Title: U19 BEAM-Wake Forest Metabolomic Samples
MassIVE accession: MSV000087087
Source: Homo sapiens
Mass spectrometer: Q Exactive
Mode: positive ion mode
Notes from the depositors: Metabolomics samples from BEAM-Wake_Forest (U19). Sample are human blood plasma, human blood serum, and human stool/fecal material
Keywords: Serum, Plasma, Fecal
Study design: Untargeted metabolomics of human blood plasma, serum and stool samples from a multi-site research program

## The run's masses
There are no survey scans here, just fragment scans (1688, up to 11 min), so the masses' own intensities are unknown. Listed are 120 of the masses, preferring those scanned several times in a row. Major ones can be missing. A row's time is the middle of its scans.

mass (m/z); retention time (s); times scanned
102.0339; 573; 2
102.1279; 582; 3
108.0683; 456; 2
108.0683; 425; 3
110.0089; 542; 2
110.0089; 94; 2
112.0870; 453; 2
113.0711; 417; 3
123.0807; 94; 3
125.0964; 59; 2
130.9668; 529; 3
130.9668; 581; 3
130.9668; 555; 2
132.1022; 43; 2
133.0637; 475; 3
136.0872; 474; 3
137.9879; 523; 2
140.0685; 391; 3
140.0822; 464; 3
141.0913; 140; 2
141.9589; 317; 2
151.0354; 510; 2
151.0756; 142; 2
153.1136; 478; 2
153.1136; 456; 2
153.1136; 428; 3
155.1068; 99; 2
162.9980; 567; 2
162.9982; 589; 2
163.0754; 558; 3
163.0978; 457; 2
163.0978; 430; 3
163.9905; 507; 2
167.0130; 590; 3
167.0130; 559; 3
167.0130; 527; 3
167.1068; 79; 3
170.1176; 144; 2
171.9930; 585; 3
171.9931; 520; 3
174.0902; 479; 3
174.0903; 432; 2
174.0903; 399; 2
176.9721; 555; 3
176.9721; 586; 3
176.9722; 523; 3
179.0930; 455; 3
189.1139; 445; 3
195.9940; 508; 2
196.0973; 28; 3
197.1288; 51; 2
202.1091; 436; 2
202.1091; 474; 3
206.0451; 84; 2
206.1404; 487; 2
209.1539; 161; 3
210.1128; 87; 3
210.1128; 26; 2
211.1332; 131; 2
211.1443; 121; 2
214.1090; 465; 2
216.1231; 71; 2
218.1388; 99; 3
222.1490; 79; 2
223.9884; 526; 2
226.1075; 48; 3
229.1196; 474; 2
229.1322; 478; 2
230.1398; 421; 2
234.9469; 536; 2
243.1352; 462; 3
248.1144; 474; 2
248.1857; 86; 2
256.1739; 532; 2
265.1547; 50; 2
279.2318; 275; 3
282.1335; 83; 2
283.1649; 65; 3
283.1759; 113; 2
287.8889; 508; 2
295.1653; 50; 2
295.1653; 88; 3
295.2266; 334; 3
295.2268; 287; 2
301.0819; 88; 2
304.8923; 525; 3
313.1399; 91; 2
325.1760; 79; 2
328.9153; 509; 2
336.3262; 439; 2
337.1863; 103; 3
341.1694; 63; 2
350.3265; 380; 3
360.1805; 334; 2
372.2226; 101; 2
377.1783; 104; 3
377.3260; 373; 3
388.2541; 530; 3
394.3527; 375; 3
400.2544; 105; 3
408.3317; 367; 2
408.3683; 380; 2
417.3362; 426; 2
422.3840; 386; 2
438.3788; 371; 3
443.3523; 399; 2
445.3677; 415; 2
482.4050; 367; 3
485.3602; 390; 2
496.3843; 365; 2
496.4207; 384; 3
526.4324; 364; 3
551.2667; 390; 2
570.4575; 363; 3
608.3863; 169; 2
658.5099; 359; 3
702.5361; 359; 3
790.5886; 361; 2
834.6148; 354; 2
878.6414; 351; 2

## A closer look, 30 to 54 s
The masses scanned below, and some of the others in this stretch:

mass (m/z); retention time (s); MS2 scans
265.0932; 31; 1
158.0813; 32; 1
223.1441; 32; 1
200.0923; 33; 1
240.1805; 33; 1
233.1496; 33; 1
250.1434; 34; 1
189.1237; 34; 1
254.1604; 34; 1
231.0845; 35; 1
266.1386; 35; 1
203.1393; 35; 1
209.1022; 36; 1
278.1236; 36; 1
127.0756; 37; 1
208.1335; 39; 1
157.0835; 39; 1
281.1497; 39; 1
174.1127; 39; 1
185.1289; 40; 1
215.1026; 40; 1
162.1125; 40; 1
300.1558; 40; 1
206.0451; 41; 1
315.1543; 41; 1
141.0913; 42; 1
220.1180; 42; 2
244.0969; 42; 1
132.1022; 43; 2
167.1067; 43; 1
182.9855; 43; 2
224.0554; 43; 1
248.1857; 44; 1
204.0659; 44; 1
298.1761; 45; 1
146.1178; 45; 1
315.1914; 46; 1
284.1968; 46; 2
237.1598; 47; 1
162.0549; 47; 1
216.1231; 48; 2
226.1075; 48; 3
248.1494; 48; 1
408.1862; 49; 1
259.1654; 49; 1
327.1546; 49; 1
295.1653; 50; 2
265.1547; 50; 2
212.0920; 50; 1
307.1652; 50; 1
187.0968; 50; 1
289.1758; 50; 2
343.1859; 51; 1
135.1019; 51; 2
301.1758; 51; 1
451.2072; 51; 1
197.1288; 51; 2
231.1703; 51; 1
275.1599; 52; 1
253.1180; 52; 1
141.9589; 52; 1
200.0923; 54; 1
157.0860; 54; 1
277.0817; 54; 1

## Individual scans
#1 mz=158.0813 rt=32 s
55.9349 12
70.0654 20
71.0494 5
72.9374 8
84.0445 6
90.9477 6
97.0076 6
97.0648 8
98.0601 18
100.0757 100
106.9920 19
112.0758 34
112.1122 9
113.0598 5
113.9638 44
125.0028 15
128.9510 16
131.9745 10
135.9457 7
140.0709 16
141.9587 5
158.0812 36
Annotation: Likely formula C7H11NO3 ([M+H]+, ion C7H12NO3+).
Peaks:
158.0812 C7H12NO3+ precursor
140.0709 C7H10NO2+ loss of H2O
113.0598 C6H9O2+ loss of CH3NO
112.0758 C6H10NO+ loss of CH2O2
100.0757 C5H10NO+ loss of C2H2O2
98.0601 C5H8NO+ loss of C2H4O2
97.0648 C6H9O+ loss of CH3NO2
84.0445 C4H6NO+ loss of C3H6O2
71.0494 C4H7O+ loss of C3H5NO2
70.0654 C4H8N+ loss of C3H4O3
Candidates for C7H11NO3 [M+H]+, with the chance of each:
N-acetylproline, CC(=O)N1CCCC1C(=O)O 0.14
other 0.86

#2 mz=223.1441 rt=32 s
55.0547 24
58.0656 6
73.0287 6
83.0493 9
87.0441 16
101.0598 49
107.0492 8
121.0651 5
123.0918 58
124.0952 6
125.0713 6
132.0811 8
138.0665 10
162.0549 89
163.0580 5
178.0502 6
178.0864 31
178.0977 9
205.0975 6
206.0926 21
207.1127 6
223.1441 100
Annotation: Ion formula probably C12H19N2O2+.
Peaks:
223.1441 C12H19N2O2+ precursor
207.1127 C11H15N2O2+ loss of CH4
178.0864 C10H12NO2+ loss of C2H7N
132.0811 C9H10N+ loss of C3H9NO2
125.0713 C6H9N2O+ loss of C6H10O
123.0918 C7H11N2+
121.0651 C8H9O+
107.0492 C7H7O+
101.0598 C5H9O2+
87.0441 C4H7O2+
83.0493 C5H7O+
73.0287 C3H5O2+
58.0656 C3H8N+
55.0547 C4H7+

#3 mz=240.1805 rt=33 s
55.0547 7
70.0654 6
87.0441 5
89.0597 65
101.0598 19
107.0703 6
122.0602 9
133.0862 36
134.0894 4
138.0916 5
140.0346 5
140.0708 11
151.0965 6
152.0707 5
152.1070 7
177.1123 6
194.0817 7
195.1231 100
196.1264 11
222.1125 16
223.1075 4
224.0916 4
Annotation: Ion formula probably C10H26NO5+.
Peaks:
195.1231 C8H19O5+ loss of C2H7N
177.1123 C8H17O4+
152.1070 C9H14NO+
151.0965 C6H15O4+ loss of C4H11NO
107.0703 C4H11O3+
101.0598 C5H9O2+
89.0597 C4H9O2+
87.0441 C4H7O2+
55.0547 C4H7+
Candidates for C10H22O5 [M+NH4]+, with the chance of each:
3,6,9,12-Tetraoxatetradecan-1-ol, CCOCCOCCOCCOCCO 0.11
other 0.89

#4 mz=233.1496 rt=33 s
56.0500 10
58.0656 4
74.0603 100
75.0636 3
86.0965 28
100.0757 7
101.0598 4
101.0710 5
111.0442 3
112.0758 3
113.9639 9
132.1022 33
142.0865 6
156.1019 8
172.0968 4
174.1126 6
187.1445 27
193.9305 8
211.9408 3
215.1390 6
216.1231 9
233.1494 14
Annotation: Likely formula C10H20N2O4 ([M+H]+, ion C10H21N2O4+). Likely class: Carboxylic acids and derivatives.
Peaks:
233.1494 C10H21N2O4+ precursor
216.1231 C10H18NO4+ loss of NH3
215.1390 C10H19N2O3+ loss of H2O
187.1445 C9H19N2O2+ loss of CH2O2
174.1126 C8H16NO3+ loss of C2H5NO
172.0968 C8H14NO3+ loss of C2H7NO
156.1019 C8H14NO2+ loss of C2H7NO2
142.0865 C7H12NO2+ loss of C3H9NO2
132.1022 C6H14NO2+
101.0710 C4H9N2O+
101.0598 C5H9O2+
100.0757 C5H10NO+
86.0965 C5H12N+
74.0603 C3H8NO+
58.0656 C3H8N+
56.0500 C3H6N+

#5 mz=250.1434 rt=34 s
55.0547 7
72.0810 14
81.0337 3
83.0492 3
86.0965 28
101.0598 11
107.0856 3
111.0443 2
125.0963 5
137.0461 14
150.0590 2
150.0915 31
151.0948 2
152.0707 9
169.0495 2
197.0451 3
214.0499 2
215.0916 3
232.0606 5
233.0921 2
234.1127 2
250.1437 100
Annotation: The ion is C14H20NO3+.
Peaks:
250.1437 C14H20NO3+ precursor
234.1127 C13H16NO3+ loss of CH4
152.0707 C8H10NO2+ loss of C6H10O
150.0915 C9H12NO+
125.0963 C8H13O+
111.0443 C6H7O2+
107.0856 C8H11+
101.0598 C5H9O2+
86.0965 C5H12N+
83.0492 C5H7O+
81.0337 C5H5O+
72.0810 C4H10N+
55.0547 C4H7+

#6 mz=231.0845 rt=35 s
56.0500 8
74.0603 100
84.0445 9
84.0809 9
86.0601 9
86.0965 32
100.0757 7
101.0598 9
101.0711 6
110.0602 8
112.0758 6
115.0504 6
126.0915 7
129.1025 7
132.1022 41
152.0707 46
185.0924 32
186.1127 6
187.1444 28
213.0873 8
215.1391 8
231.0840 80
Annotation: Small ions: 152.0707 C8H10NO2+, 126.0915 C7H12NO+, 115.0504 C4H7N2O2+, 112.0758 C6H10NO+, 110.0602 C6H8NO+, 101.0711 C4H9N2O+, 101.0598 C5H9O2+, 100.0757 C5H10NO+, 86.0601 C4H8NO+, 84.0809 C5H10N+, 84.0445 C4H6NO+, 74.0603 C3H8NO+, 56.0500 C3H6N+. No confident formula. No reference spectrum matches.

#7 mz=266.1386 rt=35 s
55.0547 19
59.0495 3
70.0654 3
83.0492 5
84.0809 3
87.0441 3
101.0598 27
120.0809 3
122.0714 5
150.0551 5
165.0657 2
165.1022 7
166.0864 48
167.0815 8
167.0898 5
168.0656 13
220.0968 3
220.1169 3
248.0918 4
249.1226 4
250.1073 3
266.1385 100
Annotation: Ion formula probably C14H20NO4+.
Peaks:
266.1385 C14H20NO4+ precursor
250.1073 C13H16NO4+ loss of CH4
220.0968 C12H14NO3+ loss of C2H6O
168.0656 C8H10NO3+ loss of C6H10O
166.0864 C9H12NO2+
150.0551 C8H8NO2+
120.0809 C8H10N+
101.0598 C5H9O2+
87.0441 C4H7O2+
84.0809 C5H10N+
83.0492 C5H7O+
70.0654 C4H8N+
59.0495 C3H7O+
55.0547 C4H7+

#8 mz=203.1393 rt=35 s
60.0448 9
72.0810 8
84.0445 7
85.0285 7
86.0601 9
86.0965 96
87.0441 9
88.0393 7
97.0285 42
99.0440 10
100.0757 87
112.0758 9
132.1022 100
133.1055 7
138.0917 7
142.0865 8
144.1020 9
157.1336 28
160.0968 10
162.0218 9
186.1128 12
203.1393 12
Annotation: Likely formula C9H18N2O3 ([M+H]+, ion C9H19N2O3+). Likely class: Carboxylic acids and derivatives.
Peaks:
203.1393 C9H19N2O3+ precursor
186.1128 C9H16NO3+ loss of NH3
160.0968 C7H14NO3+ loss of C2H5N
157.1336 C8H17N2O+ loss of CH2O2
144.1020 C7H14NO2+ loss of C2H5NO
142.0865 C7H12NO2+ loss of C2H7NO
138.0917 C8H12NO+
132.1022 C6H14NO2+ loss of C3H5NO
112.0758 C6H10NO+ loss of C3H9NO2
100.0757 C5H10NO+
99.0440 C5H7O2+
97.0285 C5H5O2+
88.0393 C3H6NO2+
87.0441 C4H7O2+
86.0965 C5H12N+
86.0601 C4H8NO+
85.0285 C4H5O2+
84.0445 C4H6NO+
72.0810 C4H10N+
60.0448 C2H6NO+
Candidates for C9H18N2O3 [M+H]+, with the chance of each:
Ala-Leu, CC(C)CC(NC(=O)C(C)N)C(=O)O 0.11
Ala-Ile, CCC(C)C(NC(=O)C(C)N)C(=O)O 0.08
other 0.81

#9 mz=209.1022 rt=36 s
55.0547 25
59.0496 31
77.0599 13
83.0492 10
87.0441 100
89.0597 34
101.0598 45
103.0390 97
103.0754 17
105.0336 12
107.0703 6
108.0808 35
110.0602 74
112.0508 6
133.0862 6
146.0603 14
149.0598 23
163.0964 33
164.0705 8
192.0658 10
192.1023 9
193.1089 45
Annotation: The ion is C8H17O6+.
Peaks:
163.0964 C7H15O4+ loss of CH2O2
133.0862 C6H13O3+ loss of C2H4O3
107.0703 C4H11O3+
105.0336 C7H5O+
103.0754 C5H11O2+
103.0390 C4H7O3+
101.0598 C5H9O2+
89.0597 C4H9O2+
87.0441 C4H7O2+
83.0492 C5H7O+
77.0599 C3H9O2+
59.0496 C3H7O+
55.0547 C4H7+

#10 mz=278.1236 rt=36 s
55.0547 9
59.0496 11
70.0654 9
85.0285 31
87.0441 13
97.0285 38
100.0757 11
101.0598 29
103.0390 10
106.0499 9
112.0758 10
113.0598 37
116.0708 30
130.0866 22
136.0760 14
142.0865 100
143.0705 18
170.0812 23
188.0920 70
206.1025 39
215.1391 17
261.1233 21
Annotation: Likely formula C11H19NO7 ([M+H]+, ion C11H20NO7+). Likely class: Carboxylic acids and derivatives.
Peaks:
206.1025 C8H16NO5+ loss of C3H4O2
188.0920 C8H14NO4+ loss of C3H6O3
170.0812 C8H12NO3+
143.0705 C7H11O3+
142.0865 C7H12NO2+
136.0760 C8H10NO+
130.0866 C6H12NO2+
116.0708 C5H10NO2+
113.0598 C6H9O2+
112.0758 C6H10NO+
106.0499 C3H8NO3+
103.0390 C4H7O3+
101.0598 C5H9O2+
100.0757 C5H10NO+
97.0285 C5H5O2+
87.0441 C4H7O2+
85.0285 C4H5O2+
70.0654 C4H8N+
59.0496 C3H7O+
55.0547 C4H7+

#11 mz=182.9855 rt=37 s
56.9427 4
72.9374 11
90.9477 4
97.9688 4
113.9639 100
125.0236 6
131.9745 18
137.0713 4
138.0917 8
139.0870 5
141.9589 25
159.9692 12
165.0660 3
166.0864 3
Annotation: Reads as inorganic or metal-containing ion.

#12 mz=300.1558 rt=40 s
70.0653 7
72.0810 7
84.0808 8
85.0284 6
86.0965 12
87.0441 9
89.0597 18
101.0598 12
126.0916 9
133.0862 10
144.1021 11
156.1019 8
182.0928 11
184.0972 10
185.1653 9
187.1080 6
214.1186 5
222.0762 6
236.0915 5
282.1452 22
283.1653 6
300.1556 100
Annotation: Ion formula probably C13H22N3O5+.
Peaks:
300.1556 C13H22N3O5+ precursor
282.1452 C13H20N3O4+ loss of H2O
236.0915 C12H14NO4+
222.0762 C11H12NO4+
214.1186 C9H16N3O3+ loss of C4H6O2
187.1080 C8H15N2O3+
185.1653 C10H21N2O+
184.0972 C9H14NO3+
182.0928 C8H12N3O2+
156.1019 C8H14NO2+
144.1021 C7H14NO2+
133.0862 C6H13O3+
126.0916 C7H12NO+
101.0598 C5H9O2+
89.0597 C4H9O2+
87.0441 C4H7O2+
86.0965 C5H12N+
85.0284 C4H5O2+
84.0808 C5H10N+
72.0810 C4H10N+
70.0653 C4H8N+

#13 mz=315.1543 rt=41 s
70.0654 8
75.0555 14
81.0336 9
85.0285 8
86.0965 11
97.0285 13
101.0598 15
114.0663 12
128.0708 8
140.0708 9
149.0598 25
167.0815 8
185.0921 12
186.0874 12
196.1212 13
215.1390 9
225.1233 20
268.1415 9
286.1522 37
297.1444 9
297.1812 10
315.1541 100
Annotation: Ion formula probably C14H23N2O6+. This scan alone may not settle the call.
Peaks:
315.1541 C14H23N2O6+ precursor
297.1444 C14H21N2O5+ loss of H2O
286.1522 C13H22N2O5+•
268.1415 C13H20N2O4+•
225.1233 C11H17N2O3+ loss of C3H6O3
215.1390 C10H19N2O3+
196.1212 C10H16N2O2+•
185.0921 C8H13N2O3+
167.0815 C8H11N2O2+
149.0598 C9H9O2+
140.0708 C7H10NO2+
128.0708 C6H10NO2+
101.0598 C5H9O2+
97.0285 C5H5O2+
86.0965 C5H12N+
85.0285 C4H5O2+
81.0336 C5H5O+
75.0555 C2H7N2O+
70.0654 C4H8N+

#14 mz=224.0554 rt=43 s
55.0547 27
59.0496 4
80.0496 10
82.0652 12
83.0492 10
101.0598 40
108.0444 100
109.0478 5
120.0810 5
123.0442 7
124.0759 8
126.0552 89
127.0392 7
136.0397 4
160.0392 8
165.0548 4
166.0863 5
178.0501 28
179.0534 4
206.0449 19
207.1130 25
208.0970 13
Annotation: Likely formula C10H9NO5 ([M+H]+, ion C10H10NO5+).
Peaks:
206.0449 C10H8NO4+ loss of H2O
178.0501 C9H8NO3+ loss of CH2O2
165.0548 C9H9O3+ loss of CHNO2
160.0392 C9H6NO2+ loss of CH2O2 + H2O
127.0392 C6H7O3+ loss of C4H3NO2
126.0552 C6H8NO2+ loss of C4H2O3
124.0759 C7H10NO+ loss of C3O4
123.0442 C7H7O2+
108.0444 C6H6NO+
83.0492 C5H7O+
80.0496 C5H6N+
55.0547 C4H7+

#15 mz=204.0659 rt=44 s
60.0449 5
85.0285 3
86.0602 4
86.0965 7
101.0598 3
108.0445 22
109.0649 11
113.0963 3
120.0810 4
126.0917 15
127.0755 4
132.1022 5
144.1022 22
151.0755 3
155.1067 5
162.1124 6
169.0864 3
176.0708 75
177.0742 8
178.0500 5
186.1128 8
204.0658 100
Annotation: Mass differences fit CO to 176.0708. Small ions: 127.0755 C7H11O2+, 126.0917 C7H12NO+, 109.0649 C7H9O+, 108.0445 C6H6NO+. Candidate ion formulas, none certain: C11H10NO3+, score 0.31. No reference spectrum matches.

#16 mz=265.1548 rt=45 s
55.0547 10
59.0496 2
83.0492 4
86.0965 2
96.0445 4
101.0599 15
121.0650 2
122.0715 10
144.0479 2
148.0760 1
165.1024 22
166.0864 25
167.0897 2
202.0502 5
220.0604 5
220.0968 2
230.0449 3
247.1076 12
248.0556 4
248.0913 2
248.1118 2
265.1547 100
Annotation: The ion is C14H21N2O3+.
Peaks:
265.1547 C14H21N2O3+ precursor
220.0968 C12H14NO3+ loss of C2H7N
166.0864 C9H12NO2+ loss of C5H9NO
165.1024 C9H13N2O+
148.0760 C9H10NO+
121.0650 C8H9O+
101.0599 C5H9O2+
96.0445 C5H6NO+
86.0965 C5H12N+
83.0492 C5H7O+
59.0496 C3H7O+
55.0547 C4H7+

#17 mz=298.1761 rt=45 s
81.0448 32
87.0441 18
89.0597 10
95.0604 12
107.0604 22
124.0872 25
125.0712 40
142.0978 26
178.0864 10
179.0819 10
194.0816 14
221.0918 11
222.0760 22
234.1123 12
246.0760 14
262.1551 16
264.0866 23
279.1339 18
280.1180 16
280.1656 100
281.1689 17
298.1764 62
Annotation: Likely formula C14H23N3O4 ([M+H]+, ion C14H24N3O4+). Likely class: Fatty Acyls.
Peaks:
298.1764 C14H24N3O4+ precursor
280.1656 C14H22N3O3+ loss of H2O
262.1551 C14H20N3O2+ loss of 2 H2O
234.1123 C13H16NO3+
221.0918 C11H13N2O3+
194.0816 C10H12NO3+
179.0819 C9H11N2O2+
178.0864 C10H12NO2+
142.0978 C6H12N3O+
125.0712 C6H9N2O+
124.0872 C6H10N3+
107.0604 C6H7N2+
95.0604 C5H7N2+
87.0441 C4H7O2+
81.0448 C4H5N2+
Candidates for C14H23N3O4 [M+H]+, with the chance of each:
O=C(O)CCCCCCC(=O)NC(CO)Cc1cnc[nH]1 (in silico) 0.20
other 0.80

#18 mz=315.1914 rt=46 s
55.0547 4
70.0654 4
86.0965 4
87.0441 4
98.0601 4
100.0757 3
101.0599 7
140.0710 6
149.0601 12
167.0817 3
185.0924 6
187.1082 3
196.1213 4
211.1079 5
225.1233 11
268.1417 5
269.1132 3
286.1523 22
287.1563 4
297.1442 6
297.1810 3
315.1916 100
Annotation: Formula C15H26N2O5 ([M+H]+), rings plus double bonds: 4. No structure assigned.
Peaks:
315.1916 C15H27N2O5+ precursor
297.1810 C15H25N2O4+ loss of H2O
286.1523 C13H22N2O5+•
268.1417 C13H20N2O4+•
225.1233 C11H17N2O3+ loss of C4H10O2
211.1079 C10H15N2O3+
196.1213 C10H16N2O2+•
187.1082 C8H15N2O3+
185.0924 C8H13N2O3+
167.0817 C8H11N2O2+
149.0601 C9H9O2+
140.0710 C7H10NO2+
101.0599 C5H9O2+
100.0757 C5H10NO+
98.0601 C5H8NO+
87.0441 C4H7O2+
86.0965 C5H12N+
70.0654 C4H8N+
55.0547 C4H7+

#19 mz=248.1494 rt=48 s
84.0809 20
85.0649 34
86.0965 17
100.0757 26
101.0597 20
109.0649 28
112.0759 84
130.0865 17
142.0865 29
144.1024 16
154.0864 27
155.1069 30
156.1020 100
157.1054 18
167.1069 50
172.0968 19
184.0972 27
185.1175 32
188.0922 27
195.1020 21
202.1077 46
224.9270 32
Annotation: Ion formula probably C11H22NO5+.
Peaks:
202.1077 C9H16NO4+ loss of C2H6O
195.1020 C11H15O3+ loss of 2 H2O + NH3
188.0922 C8H14NO4+ loss of C3H8O
185.1175 C10H17O3+ loss of CH5NO2
184.0972 C9H14NO3+
172.0968 C8H14NO3+ loss of C3H8O2
167.1069 C10H15O2+
156.1020 C8H14NO2+ loss of C3H8O3
155.1069 C9H15O2+ loss of C2H7NO3
154.0864 C8H12NO2+
144.1024 C7H14NO2+
142.0865 C7H12NO2+
130.0865 C6H12NO2+
112.0759 C6H10NO+
109.0649 C7H9O+
101.0597 C5H9O2+
100.0757 C5H10NO+
86.0965 C5H12N+
85.0649 C5H9O+
84.0809 C5H10N+

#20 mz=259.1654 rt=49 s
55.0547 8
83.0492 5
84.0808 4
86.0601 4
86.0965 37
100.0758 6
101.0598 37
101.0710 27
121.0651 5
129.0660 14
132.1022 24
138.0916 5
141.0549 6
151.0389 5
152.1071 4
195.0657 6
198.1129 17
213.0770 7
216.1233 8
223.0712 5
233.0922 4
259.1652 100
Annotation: The ion is C12H23N2O4+. Likely class: Carboxylic acids and derivatives.
Peaks:
259.1652 C12H23N2O4+ precursor
216.1233 C10H18NO4+ loss of C2H5N
198.1129 C10H16NO3+ loss of C2H7NO
152.1071 C9H14NO+
141.0549 C7H9O3+
138.0916 C8H12NO+
132.1022 C6H14NO2+
129.0660 C5H9N2O2+
121.0651 C8H9O+
101.0710 C4H9N2O+
101.0598 C5H9O2+
100.0758 C5H10NO+
86.0965 C5H12N+
86.0601 C4H8NO+
84.0808 C5H10N+
83.0492 C5H7O+
55.0547 C4H7+

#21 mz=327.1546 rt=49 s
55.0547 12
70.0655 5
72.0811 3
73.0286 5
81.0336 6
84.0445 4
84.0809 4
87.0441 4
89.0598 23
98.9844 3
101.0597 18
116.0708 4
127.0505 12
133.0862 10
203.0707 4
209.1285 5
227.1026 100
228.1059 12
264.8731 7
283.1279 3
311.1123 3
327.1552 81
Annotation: Ion formula probably C15H23N2O6+.
Peaks:
327.1552 C15H23N2O6+ precursor
227.1026 C10H15N2O4+
209.1285 C11H17N2O2+
133.0862 C6H13O3+
127.0505 C5H7N2O2+
116.0708 C5H10NO2+
101.0597 C5H9O2+
89.0598 C4H9O2+
84.0445 C4H6NO+
81.0336 C5H5O+
73.0286 C3H5O2+
70.0655 C4H8N+
55.0547 C4H7+

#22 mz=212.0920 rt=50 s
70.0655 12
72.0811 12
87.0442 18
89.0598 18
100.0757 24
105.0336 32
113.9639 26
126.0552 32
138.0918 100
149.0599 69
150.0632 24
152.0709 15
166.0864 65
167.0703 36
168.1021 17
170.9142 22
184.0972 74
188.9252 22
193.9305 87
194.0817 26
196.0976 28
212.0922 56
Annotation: The ion is C10H14NO4+.
Peaks:
212.0922 C10H14NO4+ precursor
194.0817 C10H12NO3+ loss of H2O
184.0972 C9H14NO3+ loss of CO
168.1021 C9H14NO2+ loss of CO2
167.0703 C9H11O3+ loss of CH3NO
166.0864 C9H12NO2+ loss of CH2O2
152.0709 C8H10NO2+ loss of C2H4O2
149.0599 C9H9O2+ loss of CH5NO2
138.0918 C8H12NO+ loss of C2H2O3
126.0552 C6H8NO2+ loss of C4H6O2
105.0336 C7H5O+
100.0757 C5H10NO+
89.0598 C4H9O2+
87.0442 C4H7O2+
72.0811 C4H10N+
70.0655 C4H8N+

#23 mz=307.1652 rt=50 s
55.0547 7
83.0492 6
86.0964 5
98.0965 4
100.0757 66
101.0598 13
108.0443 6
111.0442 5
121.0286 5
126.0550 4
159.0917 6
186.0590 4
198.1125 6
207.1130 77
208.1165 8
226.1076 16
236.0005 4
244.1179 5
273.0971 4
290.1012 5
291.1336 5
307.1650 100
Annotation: Ion formula probably C16H23N2O4+. This ion alone may not settle the call.
Peaks:
307.1650 C16H23N2O4+ precursor
291.1336 C15H19N2O4+ loss of CH4
226.1076 C11H16NO4+ loss of C5H7N
207.1130 C11H15N2O2+
198.1125 C10H16NO3+
159.0917 C10H11N2+
126.0550 C6H8NO2+
121.0286 C7H5O2+
111.0442 C6H7O2+
108.0443 C6H6NO+
101.0598 C5H9O2+
100.0757 C5H10NO+
98.0965 C6H12N+
86.0964 C5H12N+
83.0492 C5H7O+
55.0547 C4H7+

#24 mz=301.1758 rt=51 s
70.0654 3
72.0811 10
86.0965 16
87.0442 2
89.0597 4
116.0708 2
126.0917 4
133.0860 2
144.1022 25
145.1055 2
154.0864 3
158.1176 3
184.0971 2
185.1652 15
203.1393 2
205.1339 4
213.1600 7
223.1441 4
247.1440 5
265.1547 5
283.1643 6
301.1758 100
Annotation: Likely formula C14H24N2O5 ([M+H]+, ion C14H25N2O5+). Likely class: Carboxylic acids and derivatives.
Peaks:
301.1758 C14H25N2O5+ precursor
265.1547 C14H21N2O3+ loss of 2 H2O
247.1440 C14H19N2O2+ loss of 3 H2O
223.1441 C12H19N2O2+ loss of C2H6O3
213.1600 C11H21N2O2+ loss of C3H4O3
205.1339 C12H17N2O+
203.1393 C9H19N2O3+ loss of C5H6O2
185.1652 C10H21N2O+
184.0971 C9H14NO3+
158.1176 C8H16NO2+
154.0864 C8H12NO2+
144.1022 C7H14NO2+
133.0860 C6H13O3+
126.0917 C7H12NO+
116.0708 C5H10NO2+
89.0597 C4H9O2+
87.0442 C4H7O2+
86.0965 C5H12N+
72.0811 C4H10N+
70.0654 C4H8N+

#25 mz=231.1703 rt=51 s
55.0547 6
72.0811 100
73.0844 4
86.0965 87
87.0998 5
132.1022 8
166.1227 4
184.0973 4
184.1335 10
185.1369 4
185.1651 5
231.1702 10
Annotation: Tentative: ValylIsoleucine (C11H22N2O3, [M+H]+), CCC(C)C(NC(=O)C(N)C(C)C)C(=O)O, or a close isomer. Class: Carboxylic acids and derivatives.
Peaks:
231.1702 C11H23N2O3+ precursor
185.1651 C10H21N2O+ loss of CH2O2
132.1022 C6H14NO2+ loss of C5H9NO
86.0965 C5H12N+
72.0811 C4H10N+
55.0547 C4H7+

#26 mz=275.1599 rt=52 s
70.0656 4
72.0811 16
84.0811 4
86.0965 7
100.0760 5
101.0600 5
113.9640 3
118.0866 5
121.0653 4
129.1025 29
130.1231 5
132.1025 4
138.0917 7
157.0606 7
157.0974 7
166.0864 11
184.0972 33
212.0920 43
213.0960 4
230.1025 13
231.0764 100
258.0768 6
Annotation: Ion formula probably C12H23N2O5+.
Peaks:
230.1025 C10H16NO5+ loss of C2H7N
212.0920 C10H14NO4+
184.0972 C9H14NO3+ loss of C3H9NO2
166.0864 C9H12NO2+
157.0974 C7H13N2O2+
157.0606 C6H9N2O3+
138.0917 C8H12NO+
130.1231 C7H16NO+
129.1025 C6H13N2O+
121.0653 C8H9O+
118.0866 C5H12NO2+
101.0600 C5H9O2+
100.0760 C5H10NO+
86.0965 C5H12N+
84.0811 C5H10N+
72.0811 C4H10N+
70.0656 C4H8N+

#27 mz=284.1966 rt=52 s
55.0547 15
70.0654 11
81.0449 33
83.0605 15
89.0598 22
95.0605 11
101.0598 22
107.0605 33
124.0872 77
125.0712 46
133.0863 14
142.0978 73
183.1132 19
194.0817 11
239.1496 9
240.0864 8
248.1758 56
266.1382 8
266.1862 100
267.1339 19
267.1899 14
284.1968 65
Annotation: Likely formula C14H25N3O3 ([M+H]+, ion C14H26N3O3+).
Peaks:
284.1968 C14H26N3O3+ precursor
266.1862 C14H24N3O2+ loss of H2O
248.1758 C14H22N3O+ loss of 2 H2O
183.1132 C9H15N2O2+
142.0978 C6H12N3O+
125.0712 C6H9N2O+
124.0872 C6H10N3+
107.0605 C6H7N2+
101.0598 C5H9O2+
95.0605 C5H7N2+
83.0605 C4H7N2+
81.0449 C4H5N2+
70.0654 C4H8N+
55.0547 C4H7+
Candidates for C14H25N3O3 [M+H]+, with the chance of each:
CCCCCC(O)CC(=O)NC(CO)Cc1cnc[nH]1 (in silico) 0.06
O=C(CCCCCCCO)NC(CO)Cc1cnc[nH]1 (in silico) 0.03
CCC(O)CCCCC(=O)NC(CO)Cc1cnc[nH]1 (in silico) 0.03
other 0.88

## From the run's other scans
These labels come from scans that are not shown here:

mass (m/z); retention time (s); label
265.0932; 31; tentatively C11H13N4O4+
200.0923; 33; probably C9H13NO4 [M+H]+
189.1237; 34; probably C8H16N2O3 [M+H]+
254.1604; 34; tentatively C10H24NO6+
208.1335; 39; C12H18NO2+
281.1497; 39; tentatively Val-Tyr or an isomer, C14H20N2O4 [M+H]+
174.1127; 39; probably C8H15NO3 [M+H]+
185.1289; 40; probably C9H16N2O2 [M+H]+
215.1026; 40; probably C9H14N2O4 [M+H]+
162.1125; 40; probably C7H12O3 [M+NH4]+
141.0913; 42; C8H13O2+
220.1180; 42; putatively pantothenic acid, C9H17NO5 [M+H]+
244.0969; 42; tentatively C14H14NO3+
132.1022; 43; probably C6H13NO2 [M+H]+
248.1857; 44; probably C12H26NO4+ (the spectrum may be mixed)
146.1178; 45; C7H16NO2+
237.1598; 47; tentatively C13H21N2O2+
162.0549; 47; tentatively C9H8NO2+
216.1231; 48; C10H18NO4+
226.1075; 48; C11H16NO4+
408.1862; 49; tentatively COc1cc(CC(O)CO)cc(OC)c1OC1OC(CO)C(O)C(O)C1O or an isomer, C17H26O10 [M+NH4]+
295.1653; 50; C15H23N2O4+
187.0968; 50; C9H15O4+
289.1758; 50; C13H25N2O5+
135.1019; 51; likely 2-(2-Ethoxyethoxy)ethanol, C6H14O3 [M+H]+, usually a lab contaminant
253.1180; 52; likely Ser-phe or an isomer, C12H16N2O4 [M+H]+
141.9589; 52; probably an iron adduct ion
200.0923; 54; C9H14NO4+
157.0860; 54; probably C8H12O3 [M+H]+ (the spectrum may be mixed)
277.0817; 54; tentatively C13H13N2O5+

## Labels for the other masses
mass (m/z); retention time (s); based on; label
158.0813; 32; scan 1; probably C7H11NO3 [M+H]+
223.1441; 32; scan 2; tentatively C12H19N2O2+
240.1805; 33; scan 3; tentatively C10H26NO5+
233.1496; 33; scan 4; probably C10H20N2O4 [M+H]+
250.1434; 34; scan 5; C14H20NO3+
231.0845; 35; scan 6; unknown
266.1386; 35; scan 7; tentatively C14H20NO4+
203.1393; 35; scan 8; probably C9H18N2O3 [M+H]+
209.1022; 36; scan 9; C8H17O6+
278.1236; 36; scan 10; probably C11H19NO7 [M+H]+
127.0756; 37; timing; probably [M+H-H2O]+ of the molecule that gives 162.1125 (C7H12O3)
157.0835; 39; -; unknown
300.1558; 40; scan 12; tentatively C13H22N3O5+
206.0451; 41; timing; probably [M+H-H2O]+ of the molecule that gives 224.0554 (C10H9NO5)
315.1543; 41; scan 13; tentatively C14H23N2O6+
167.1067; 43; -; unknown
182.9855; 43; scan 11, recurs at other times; probably an inorganic or metal-containing ion (perhaps background, or a peak's tail)
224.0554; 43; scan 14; probably C10H9NO5 [M+H]+
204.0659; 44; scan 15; unknown
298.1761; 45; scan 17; probably C14H23N3O4 [M+H]+
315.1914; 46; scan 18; probably C15H26N2O5 [M+H]+
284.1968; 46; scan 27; probably C14H25N3O3 [M+H]+
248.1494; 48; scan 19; tentatively C11H22NO5+
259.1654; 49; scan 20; C12H23N2O4+
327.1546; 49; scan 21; tentatively C15H23N2O6+
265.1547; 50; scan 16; C14H21N2O3+
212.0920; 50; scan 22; C10H14NO4+
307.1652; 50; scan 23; tentatively C16H23N2O4+
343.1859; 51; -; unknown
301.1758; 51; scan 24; probably C14H24N2O5 [M+H]+
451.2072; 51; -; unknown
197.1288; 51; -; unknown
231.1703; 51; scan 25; tentatively ValylIsoleucine or an isomer, C11H22N2O3 [M+H]+
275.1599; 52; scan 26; tentatively C12H23N2O5+

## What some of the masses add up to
- At 40 s, 2 masses probably come from one molecule, C7H12O3: 162.1125 [M+NH4]+ and 127.0756 [M+H-H2O]+.
- At 43 s, 2 masses probably come from one molecule, C10H9NO5: 224.0554 [M+H]+ and 206.0451 [M+H-H2O]+.